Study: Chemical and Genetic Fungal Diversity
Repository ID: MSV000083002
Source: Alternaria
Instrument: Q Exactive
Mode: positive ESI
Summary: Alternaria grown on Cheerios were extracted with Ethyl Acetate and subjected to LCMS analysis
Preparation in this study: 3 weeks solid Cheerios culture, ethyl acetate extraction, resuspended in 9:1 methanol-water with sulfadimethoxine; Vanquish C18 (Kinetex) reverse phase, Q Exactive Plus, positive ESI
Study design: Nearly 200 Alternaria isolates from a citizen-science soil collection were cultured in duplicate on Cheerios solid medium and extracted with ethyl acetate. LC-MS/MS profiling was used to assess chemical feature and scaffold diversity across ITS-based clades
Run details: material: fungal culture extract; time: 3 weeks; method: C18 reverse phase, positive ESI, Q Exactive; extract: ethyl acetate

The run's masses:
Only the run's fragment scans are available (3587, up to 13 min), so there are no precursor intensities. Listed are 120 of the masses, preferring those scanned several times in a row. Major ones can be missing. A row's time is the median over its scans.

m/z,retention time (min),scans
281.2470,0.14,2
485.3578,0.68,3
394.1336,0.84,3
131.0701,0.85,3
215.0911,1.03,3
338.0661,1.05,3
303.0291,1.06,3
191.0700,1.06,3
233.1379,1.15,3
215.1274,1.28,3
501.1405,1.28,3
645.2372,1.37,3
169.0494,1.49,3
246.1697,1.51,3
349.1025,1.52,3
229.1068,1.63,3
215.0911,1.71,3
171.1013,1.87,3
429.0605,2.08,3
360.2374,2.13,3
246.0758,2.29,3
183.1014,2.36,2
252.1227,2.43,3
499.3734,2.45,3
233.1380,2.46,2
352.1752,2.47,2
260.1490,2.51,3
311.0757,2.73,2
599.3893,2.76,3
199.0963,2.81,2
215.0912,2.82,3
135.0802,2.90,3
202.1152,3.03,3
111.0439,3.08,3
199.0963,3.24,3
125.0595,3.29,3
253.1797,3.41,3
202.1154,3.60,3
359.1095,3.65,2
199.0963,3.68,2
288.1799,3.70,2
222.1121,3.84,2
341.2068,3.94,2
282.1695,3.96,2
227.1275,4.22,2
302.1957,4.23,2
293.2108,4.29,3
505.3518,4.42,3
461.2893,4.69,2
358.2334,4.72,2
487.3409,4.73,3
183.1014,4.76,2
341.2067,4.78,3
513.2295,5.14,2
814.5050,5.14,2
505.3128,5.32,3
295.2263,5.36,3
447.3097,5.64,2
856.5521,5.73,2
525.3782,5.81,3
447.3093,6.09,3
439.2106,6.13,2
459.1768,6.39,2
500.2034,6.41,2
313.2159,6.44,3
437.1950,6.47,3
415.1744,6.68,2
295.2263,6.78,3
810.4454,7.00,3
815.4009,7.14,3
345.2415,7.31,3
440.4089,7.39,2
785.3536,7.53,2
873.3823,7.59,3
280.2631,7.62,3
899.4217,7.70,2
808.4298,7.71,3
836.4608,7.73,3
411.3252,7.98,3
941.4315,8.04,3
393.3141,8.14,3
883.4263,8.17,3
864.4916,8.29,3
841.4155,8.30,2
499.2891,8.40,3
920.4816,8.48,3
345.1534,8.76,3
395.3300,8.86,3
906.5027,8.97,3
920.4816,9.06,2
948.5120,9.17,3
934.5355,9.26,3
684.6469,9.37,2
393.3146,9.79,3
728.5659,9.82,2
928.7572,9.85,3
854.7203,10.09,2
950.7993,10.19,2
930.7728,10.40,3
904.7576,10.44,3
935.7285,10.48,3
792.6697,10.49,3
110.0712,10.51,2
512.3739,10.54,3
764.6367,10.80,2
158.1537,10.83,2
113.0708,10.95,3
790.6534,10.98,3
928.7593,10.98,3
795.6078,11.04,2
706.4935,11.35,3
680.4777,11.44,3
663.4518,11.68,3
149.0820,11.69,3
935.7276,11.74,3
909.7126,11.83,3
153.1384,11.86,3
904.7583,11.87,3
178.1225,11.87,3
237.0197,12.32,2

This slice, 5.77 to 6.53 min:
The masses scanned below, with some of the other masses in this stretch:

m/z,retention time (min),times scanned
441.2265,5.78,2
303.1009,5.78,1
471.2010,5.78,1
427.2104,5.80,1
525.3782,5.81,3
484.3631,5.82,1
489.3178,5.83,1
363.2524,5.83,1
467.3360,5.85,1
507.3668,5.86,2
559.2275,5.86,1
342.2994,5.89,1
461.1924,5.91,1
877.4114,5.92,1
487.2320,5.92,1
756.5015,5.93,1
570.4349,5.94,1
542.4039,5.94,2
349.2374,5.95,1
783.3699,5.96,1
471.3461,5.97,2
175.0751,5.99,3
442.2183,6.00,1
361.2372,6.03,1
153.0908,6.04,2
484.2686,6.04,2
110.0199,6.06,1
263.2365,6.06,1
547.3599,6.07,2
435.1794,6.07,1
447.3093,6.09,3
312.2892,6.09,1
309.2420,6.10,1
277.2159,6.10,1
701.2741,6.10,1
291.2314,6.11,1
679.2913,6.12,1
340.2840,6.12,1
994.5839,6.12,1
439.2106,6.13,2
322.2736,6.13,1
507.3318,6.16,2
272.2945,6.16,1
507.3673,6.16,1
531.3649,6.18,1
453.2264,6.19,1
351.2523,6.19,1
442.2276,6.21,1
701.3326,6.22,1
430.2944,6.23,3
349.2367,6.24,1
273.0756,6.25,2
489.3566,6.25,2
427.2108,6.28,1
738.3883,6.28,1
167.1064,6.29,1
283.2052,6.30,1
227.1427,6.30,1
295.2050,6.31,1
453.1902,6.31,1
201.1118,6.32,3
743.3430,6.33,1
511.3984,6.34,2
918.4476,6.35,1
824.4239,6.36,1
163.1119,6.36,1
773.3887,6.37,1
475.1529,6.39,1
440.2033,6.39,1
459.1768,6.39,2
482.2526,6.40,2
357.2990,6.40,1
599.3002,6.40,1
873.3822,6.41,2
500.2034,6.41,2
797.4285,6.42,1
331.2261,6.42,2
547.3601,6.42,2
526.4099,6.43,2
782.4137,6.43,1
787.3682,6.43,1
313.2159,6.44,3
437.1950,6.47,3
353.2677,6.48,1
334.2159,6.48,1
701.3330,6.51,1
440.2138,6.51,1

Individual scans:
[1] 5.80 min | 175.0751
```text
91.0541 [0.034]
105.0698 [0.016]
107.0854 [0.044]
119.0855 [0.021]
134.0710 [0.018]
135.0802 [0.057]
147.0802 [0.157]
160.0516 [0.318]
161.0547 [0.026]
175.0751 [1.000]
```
Peaks explained: 147.0802 C10H11O+, 119.0855 C9H11+, 91.0541 C7H7+. The ion is C11H11O2+. Confidence 1.00.

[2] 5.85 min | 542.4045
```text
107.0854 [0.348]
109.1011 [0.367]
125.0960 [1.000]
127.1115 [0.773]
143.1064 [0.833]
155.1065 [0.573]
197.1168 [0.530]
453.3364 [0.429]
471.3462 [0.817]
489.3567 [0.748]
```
Likely formula C30H52O7 ([M+NH4]+, ion C30H56NO7+). Confidence 0.98. Class: Prenol lipids.
Chance of each structure for C30H52O7 [M+NH4]+:
- Pseudodehydrothyrsiferol, C=C(CCC(O)C1(C)CCC(C(C)(C)O)O1)C1CCC2OC(C3(C)CCC(C(C)(C)O)O3)CCC2(C)O1 0.21
- CC(CO)C1CCC(C)(C2CCC(C)(C3CCC(C4(C)CCC(C5(C)CCC(C(C)(C)O)O5)O4)O3)O2)O1 0.07
- something else 0.72

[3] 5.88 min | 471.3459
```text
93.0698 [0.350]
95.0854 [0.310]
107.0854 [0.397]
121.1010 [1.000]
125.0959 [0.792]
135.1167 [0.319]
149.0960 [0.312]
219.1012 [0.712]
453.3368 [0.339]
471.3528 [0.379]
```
Assigned product ions: 453.3368 C30H45O3+, 219.1012 C13H15O3+, 135.1167 C10H15+, 125.0959 C8H13O+, 107.0854 C8H11+, 93.0698 C7H9+. The ion is C30H47O4+. Confidence 1.00.

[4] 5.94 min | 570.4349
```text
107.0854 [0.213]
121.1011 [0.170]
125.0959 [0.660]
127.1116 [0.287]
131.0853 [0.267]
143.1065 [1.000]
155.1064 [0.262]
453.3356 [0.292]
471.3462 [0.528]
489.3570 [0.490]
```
Fragments: 143.1065 C8H15O2+, 125.0959 C8H13O+. Likely formula C32H56O7 ([M+NH4]+, ion C32H60NO7+). Confidence 0.95.

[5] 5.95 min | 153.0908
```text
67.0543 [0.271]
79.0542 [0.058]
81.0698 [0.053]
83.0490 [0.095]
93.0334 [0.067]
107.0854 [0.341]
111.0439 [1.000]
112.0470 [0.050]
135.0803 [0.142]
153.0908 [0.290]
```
The ion is C9H13O2+. Confidence 0.99.

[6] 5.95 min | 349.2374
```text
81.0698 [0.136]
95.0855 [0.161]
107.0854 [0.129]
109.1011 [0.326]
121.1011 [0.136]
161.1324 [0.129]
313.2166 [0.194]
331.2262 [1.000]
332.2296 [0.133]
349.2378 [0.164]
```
Likely formula C21H32O4 ([M+H]+, ion C21H33O4+). Confidence 0.91.

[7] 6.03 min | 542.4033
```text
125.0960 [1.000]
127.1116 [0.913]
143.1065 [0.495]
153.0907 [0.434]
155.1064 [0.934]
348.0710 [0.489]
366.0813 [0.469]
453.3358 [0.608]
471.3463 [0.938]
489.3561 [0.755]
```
Peaks explained: 471.3463 C30H47O4+, 155.1064 C9H15O2+, 125.0960 C8H13O+. Likely formula C30H52O7 ([M+NH4]+, ion C30H56NO7+). Confidence 0.98. Class: Prenol lipids.
Chance of each structure for C30H52O7 [M+NH4]+:
- Pseudodehydrothyrsiferol, C=C(CCC(O)C1(C)CCC(C(C)(C)O)O1)C1CCC2OC(C3(C)CCC(C(C)(C)O)O3)CCC2(C)O1 0.21
- CC(CO)C1CCC(C)(C2CCC(C)(C3CCC(C4(C)CCC(C5(C)CCC(C(C)(C)O)O5)O4)O3)O2)O1 0.07
- something else 0.72

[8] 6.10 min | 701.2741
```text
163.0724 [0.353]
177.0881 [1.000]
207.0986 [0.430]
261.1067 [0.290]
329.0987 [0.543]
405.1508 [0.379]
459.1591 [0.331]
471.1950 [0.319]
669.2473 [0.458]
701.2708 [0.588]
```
Precursor loses CH4O to 669.2473.

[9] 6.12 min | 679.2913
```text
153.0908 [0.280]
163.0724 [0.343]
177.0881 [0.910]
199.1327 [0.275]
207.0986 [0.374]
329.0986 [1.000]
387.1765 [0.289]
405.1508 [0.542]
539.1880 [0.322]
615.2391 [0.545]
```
Small ions: 153.0908 C9H13O2+.

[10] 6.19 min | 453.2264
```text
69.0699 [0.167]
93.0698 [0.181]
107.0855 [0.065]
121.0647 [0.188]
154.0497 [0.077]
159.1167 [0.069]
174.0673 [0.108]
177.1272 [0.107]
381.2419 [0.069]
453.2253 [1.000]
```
Assigned product ions: 177.1272 C12H17O+, 121.0647 C8H9O+, 93.0698 C7H9+, 69.0699 C5H9+. Ion formula probably C27H33O6+. Confidence 0.82.

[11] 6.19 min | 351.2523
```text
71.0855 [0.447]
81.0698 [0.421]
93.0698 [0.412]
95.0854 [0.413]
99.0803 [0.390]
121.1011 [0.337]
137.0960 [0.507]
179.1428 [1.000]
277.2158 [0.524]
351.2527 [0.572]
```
Assigned ions: 277.2158 C18H29O2+, 179.1428 C12H19O+. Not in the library, but it fragments like FA 18:3;O offset by +56.0262 = +C3H4O. Ion C21H35O4+, neutral C21H34O4. The scaffold is a hypothesis.

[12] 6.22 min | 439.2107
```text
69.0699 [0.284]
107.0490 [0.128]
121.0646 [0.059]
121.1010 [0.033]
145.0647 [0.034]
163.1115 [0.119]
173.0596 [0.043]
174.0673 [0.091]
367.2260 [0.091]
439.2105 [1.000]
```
Assigned product ions: 367.2260 C24H31O3+, 163.1115 C11H15O+, 107.0490 C7H7O+, 69.0699 C5H9+. The ion is C26H31O6+. Confidence 0.97.

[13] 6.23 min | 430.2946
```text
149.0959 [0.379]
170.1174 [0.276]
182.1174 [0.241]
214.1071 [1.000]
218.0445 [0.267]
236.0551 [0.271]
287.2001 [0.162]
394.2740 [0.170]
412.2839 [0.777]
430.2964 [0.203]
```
Assigned product ions: 412.2839 C26H38NO3+, 214.1071 C10H16NO4+, 170.1174 C9H16NO2+. [M+H]+ of C26H39NO4; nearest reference CC1CC(C)C2C(C=CC(C3(C)OC3C)C2C(=O)c2c(O)c(C(C)CC)n(C)c2O)C1, or a close isomer.

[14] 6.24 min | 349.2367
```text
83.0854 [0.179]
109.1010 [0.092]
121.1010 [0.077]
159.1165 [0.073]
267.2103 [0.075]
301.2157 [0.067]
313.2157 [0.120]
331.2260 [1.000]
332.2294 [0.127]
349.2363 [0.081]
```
Assigned ions: 331.2260 C21H31O3+, 313.2157 C21H29O2+, 267.2103 C20H27+, 109.1010 C8H13+. Level 3: related to the [M+H-H2O]+ ion of aphidicolin, CC1(CO)C(O)CCC2(C)C1CCC1CC3CC12CCC3(O)CO, with +CO (+27.9949 Da). That gives C21H33O4+. Treat the relationship as a lead only.

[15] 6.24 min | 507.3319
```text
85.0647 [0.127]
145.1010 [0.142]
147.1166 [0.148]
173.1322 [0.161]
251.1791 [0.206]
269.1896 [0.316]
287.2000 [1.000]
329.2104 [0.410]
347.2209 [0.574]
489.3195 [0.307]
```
Fragments: 489.3195 C29H45O6+, 347.2209 C21H31O4+, 329.2104 C21H29O3+, 287.2000 C19H27O2+, 269.1896 C19H25O+, 251.1791 C19H23+. Likely formula C29H46O7 ([M+H]+, ion C29H47O7+). Confidence 0.99.

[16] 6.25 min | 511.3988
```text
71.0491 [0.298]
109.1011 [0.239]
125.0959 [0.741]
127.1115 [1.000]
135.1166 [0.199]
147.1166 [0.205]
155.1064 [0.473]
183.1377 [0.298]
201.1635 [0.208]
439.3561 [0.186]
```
Fragments: 155.1064 C9H15O2+, 127.1115 C8H15O+, 125.0959 C8H13O+, 71.0491 C4H7O+. Likely formula C30H54O6 ([M+H]+, ion C30H55O6+). Confidence 0.93. Class: Prenol lipids.

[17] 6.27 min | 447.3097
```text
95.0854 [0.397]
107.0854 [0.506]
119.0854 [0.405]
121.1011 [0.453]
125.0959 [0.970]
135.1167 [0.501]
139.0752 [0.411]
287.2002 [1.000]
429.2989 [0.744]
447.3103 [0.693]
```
Fragment formulas: 429.2989 C27H41O4+, 287.2002 C19H27O2+, 125.0959 C8H13O+. The ion is C27H43O5+. Confidence 1.00.

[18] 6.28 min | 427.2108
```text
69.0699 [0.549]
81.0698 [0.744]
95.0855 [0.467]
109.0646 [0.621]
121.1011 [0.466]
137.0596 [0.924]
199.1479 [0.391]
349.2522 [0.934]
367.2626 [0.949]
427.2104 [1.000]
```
Peaks explained: 199.1479 C15H19+, 137.0596 C8H9O2+, 109.0646 C7H9O+, 95.0855 C7H11+, 81.0698 C6H9+, 69.0699 C5H9+. Ion formula probably C25H31O6+. Confidence 0.81.

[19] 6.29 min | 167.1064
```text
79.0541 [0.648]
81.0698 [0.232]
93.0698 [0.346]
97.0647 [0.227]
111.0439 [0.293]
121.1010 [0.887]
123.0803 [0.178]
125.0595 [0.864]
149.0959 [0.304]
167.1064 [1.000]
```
Assigned ions: 125.0595 C7H9O2+, 79.0541 C6H7+. The ion is C10H15O2+. Confidence 1.00.

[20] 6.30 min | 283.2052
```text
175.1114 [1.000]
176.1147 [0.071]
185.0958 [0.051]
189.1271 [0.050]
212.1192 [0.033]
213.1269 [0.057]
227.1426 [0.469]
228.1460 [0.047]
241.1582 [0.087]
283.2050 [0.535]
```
Fragment formulas: 241.1582 C17H21O+, 227.1426 C16H19O+, 175.1114 C12H15O+. The ion is C20H27O+. Confidence 1.00.

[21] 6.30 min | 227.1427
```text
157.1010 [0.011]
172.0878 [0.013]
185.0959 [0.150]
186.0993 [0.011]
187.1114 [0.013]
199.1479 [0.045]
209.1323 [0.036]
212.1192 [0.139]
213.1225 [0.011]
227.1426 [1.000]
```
Assigned product ions: 199.1479 C15H19+, 185.0959 C13H13O+. The ion is C16H19O+. Confidence 1.00.

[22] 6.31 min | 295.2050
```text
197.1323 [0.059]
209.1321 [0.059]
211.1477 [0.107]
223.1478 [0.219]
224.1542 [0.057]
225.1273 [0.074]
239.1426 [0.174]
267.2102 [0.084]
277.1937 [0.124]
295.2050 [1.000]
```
Peaks explained: 277.1937 C21H25+, 267.2102 C20H27+, 239.1426 C17H19O+, 225.1273 C16H17O+, 223.1478 C17H19+, 211.1477 C16H19+. The ion is C21H27O+. Confidence 0.94.

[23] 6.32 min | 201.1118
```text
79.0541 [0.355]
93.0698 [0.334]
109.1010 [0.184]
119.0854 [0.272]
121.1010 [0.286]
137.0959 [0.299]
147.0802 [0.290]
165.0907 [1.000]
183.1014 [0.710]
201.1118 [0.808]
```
Assigned ions: 183.1014 C10H15O3+, 165.0907 C10H13O2+, 79.0541 C6H7+. Likely formula C10H16O4 ([M+H]+, ion C10H17O4+). Confidence 0.95.

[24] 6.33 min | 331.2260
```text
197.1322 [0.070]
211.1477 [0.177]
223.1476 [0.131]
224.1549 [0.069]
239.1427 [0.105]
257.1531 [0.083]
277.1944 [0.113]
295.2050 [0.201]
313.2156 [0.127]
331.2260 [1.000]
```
Fragment formulas: 313.2156 C21H29O2+, 295.2050 C21H27O+, 277.1944 C21H25+, 257.1531 C17H21O2+, 211.1477 C16H19+, 197.1322 C15H17+. The ion is C21H31O3+. Confidence 1.00.

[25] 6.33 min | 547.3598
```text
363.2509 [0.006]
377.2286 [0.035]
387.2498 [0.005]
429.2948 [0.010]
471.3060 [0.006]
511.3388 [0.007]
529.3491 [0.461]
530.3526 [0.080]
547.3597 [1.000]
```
Fragments: 529.3491 C30H50NaO6+, 377.2286 C20H34NaO5+. Likely formula C30H52O7 ([M+Na]+, ion C30H52NaO7+). Confidence 0.99. Class: Prenol lipids.

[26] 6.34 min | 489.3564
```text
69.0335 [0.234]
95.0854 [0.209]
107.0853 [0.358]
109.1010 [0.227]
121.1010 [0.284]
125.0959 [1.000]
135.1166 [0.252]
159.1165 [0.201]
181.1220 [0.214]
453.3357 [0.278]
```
Peaks explained: 453.3357 C30H45O3+, 135.1166 C10H15+, 125.0959 C8H13O+, 107.0853 C8H11+. The ion is C30H49O5+. Confidence 1.00. Class: Prenol lipids.

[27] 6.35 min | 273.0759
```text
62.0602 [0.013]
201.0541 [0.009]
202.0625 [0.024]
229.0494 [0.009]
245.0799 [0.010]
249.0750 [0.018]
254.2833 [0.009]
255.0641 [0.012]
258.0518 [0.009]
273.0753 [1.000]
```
Assigned product ions: 255.0641 C15H11O4+, 245.0799 C14H13O4+, 201.0541 C12H9O3+. Likely formula C15H12O5 ([M+H]+, ion C15H13O5+). Confidence 0.91. Class: Naphthopyrans.

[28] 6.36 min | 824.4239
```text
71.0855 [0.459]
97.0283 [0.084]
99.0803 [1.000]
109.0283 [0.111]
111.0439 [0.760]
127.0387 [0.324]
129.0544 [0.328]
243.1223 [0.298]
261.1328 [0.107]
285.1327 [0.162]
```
Small ions: 129.0544 C6H9O3+, 127.0387 C6H7O3+, 111.0439 C6H7O2+, 99.0803 C6H11O+, 71.0855 C5H11+.

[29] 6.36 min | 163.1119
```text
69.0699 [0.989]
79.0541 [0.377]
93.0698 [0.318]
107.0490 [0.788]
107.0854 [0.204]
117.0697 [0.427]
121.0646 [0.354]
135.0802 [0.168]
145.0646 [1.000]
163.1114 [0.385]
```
Precursor loses C2H4 to 135.0802, C3H6 to 121.0646, C2H6O to 117.0697, C4H8 to 107.0490. Fragments: 107.0490 C7H7O+, 69.0699 C5H9+. The ion is C11H15O+. Confidence 0.99.

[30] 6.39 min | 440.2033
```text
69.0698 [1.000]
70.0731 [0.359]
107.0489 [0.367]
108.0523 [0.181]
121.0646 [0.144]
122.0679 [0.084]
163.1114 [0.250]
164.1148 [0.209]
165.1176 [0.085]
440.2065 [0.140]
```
Ion formula probably C23H31NNaO6+. Another ion of the same compound would help confirm this. Confidence 0.61.

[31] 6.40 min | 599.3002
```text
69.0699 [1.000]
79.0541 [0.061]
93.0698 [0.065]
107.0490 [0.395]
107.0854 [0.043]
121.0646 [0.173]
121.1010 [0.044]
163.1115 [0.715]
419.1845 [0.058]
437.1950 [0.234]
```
Small ions: 163.1115 C11H15O+, 121.0646 C8H9O+, 107.0490 C7H7O+, 93.0698 C7H9+, 69.0699 C5H9+. Ranked ion formulas (unconfirmed): C37H43O7+ 0.35.

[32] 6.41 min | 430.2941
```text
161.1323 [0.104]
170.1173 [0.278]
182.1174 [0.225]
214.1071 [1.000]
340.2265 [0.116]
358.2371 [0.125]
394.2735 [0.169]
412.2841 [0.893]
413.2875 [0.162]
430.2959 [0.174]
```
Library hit: CCC(C)c1c(O)c(C(=O)C2C3C(C)CC(C)CC3C=CC2C2(C)OC2C)c(O)n1C; C26H39NO4; [M+H]+.

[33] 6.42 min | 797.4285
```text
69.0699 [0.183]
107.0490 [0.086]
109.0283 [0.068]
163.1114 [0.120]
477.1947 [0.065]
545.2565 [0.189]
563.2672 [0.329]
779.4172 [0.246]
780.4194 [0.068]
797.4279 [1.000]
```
Precursor loses H2O to 779.4172. Small ions: 163.1114 C11H15O+, 109.0283 C6H5O2+, 107.0490 C7H7O+, 69.0699 C5H9+.

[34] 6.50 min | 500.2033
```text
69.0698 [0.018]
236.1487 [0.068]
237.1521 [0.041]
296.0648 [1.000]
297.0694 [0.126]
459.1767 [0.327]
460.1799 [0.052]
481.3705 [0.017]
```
Ion formula probably C28H31NNaO6+. Another ion of the same compound would help confirm this. Confidence 0.82.

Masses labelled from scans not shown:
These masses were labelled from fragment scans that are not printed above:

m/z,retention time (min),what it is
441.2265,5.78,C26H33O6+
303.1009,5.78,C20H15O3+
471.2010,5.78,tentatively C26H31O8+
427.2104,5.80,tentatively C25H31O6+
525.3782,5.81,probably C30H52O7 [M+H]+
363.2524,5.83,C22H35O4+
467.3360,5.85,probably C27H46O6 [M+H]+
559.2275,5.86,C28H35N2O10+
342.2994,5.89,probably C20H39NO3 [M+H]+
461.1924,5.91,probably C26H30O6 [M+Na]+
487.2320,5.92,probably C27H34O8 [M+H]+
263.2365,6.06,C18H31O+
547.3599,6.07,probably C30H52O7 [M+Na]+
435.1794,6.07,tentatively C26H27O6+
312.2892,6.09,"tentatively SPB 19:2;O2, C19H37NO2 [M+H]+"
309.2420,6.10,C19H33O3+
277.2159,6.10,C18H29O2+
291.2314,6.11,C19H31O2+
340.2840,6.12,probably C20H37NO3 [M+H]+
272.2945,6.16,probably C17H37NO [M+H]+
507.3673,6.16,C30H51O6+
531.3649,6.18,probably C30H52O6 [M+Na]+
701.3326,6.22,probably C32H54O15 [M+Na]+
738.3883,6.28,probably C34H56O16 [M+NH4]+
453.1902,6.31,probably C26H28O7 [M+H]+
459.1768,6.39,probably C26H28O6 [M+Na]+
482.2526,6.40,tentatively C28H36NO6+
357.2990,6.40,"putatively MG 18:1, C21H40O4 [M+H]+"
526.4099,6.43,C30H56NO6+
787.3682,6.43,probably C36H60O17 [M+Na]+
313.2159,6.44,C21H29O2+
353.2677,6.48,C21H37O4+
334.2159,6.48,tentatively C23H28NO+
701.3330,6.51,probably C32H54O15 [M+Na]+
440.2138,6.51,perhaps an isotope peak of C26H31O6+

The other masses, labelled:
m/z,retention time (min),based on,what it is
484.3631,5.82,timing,probably [M+NH4]+ of the molecule that gives 467.3360 (C27H46O6)
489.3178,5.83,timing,probably [M+Na]+ of the molecule that gives 467.3360 (C27H46O6)
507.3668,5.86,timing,probably [M+H-H2O]+ of the molecule that gives 542.4039 (C30H52O7)
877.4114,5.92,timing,probably [2M+H]+ of the molecule that gives 461.1924 (C26H30O6)
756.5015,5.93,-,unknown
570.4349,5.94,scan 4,probably C32H56O7 [M+NH4]+
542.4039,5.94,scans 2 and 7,probably C30H52O7 [M+NH4]+
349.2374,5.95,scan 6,probably C21H32O4 [M+H]+
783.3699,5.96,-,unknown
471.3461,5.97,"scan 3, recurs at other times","C30H47O4+ (perhaps background, or a peak's tail)"
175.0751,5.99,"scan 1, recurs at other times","C11H11O2+ (perhaps background, or a peak's tail)"
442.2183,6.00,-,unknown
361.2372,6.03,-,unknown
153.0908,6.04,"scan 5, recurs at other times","C9H13O2+ (perhaps background, or a peak's tail)"
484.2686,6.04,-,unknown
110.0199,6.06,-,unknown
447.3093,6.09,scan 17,C27H43O5+
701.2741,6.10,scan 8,unknown
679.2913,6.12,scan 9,unknown
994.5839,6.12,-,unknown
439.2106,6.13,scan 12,C26H31O6+
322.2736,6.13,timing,probably [M+H-H2O]+ of the molecule that gives 340.2840 (C20H37NO3)
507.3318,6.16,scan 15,probably C29H46O7 [M+H]+
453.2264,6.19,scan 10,tentatively C27H33O6+
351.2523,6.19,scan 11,C21H35O4+
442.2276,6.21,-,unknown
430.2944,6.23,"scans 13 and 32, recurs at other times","putatively CCC(C)c1c(O)c(C(=O)C2C3C(C)CC(C)CC3C=CC2C2(C)OC2C)c(O)n1C, C26H39NO4 [M+H]+ (perhaps background, or a peak's tail)"
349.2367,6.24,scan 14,C21H33O4+
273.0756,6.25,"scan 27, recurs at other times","probably C15H12O5 [M+H]+ (perhaps background, or a peak's tail)"
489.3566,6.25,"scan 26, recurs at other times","C30H49O5+ (perhaps background, or a peak's tail)"
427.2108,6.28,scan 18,tentatively C25H31O6+
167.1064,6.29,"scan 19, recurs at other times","C10H15O2+ (perhaps background, or a peak's tail)"
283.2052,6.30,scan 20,C20H27O+
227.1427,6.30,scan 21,C16H19O+
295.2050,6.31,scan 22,C21H27O+
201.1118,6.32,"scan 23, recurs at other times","probably C10H16O4 [M+H]+ (perhaps background, or a peak's tail)"
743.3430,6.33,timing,probably [M+Na]+ of the molecule that gives 738.3883 (C34H56O16)
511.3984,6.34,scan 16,probably C30H54O6 [M+H]+
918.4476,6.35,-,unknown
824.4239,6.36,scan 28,unknown
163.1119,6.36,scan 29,C11H15O+
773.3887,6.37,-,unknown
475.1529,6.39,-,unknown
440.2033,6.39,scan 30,tentatively C23H31NNaO6+
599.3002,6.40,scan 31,unknown
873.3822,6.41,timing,probably [2M+H]+ of the molecule that gives 459.1768 (C26H28O6)
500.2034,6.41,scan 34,tentatively C28H31NNaO6+
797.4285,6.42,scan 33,unknown
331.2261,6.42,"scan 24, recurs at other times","C21H31O3+ (perhaps background, or a peak's tail)"
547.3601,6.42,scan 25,probably C30H52O7 [M+Na]+
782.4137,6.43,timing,probably [M+NH4]+ of the molecule that gives 787.3682 (C36H60O17)
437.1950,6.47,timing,probably [M+H]+ of the molecule that gives 459.1768 (C26H28O6)

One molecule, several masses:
- At 5.85 min, 3 masses probably come from one molecule, C27H46O6: 467.3360 [M+H]+, 489.3178 [M+Na]+ and 484.3631 [M+NH4]+.
- At 5.91 min, 2 masses probably come from one molecule, C26H30O6: 461.1924 [M+Na]+ and 877.4114 [2M+H]+.
- At 5.94 min, 2 masses probably come from one molecule, C30H52O7: 542.4039 [M+NH4]+ and 507.3668 [M+H-H2O]+.
- At 6.12 min, 2 masses probably come from one molecule, C20H37NO3: 340.2840 [M+H]+ and 322.2736 [M+H-H2O]+.
- At 6.28 min, 2 masses probably come from one molecule, C34H56O16: 738.3883 [M+NH4]+ and 743.3430 [M+Na]+.
- At 6.39 min, 3 masses probably come from one molecule, C26H28O6: 459.1768 [M+Na]+, 437.1950 [M+H]+ and 873.3822 [2M+H]+.
- At 6.43 min, 2 masses probably come from one molecule, C36H60O17: 787.3682 [M+Na]+ and 782.4137 [M+NH4]+.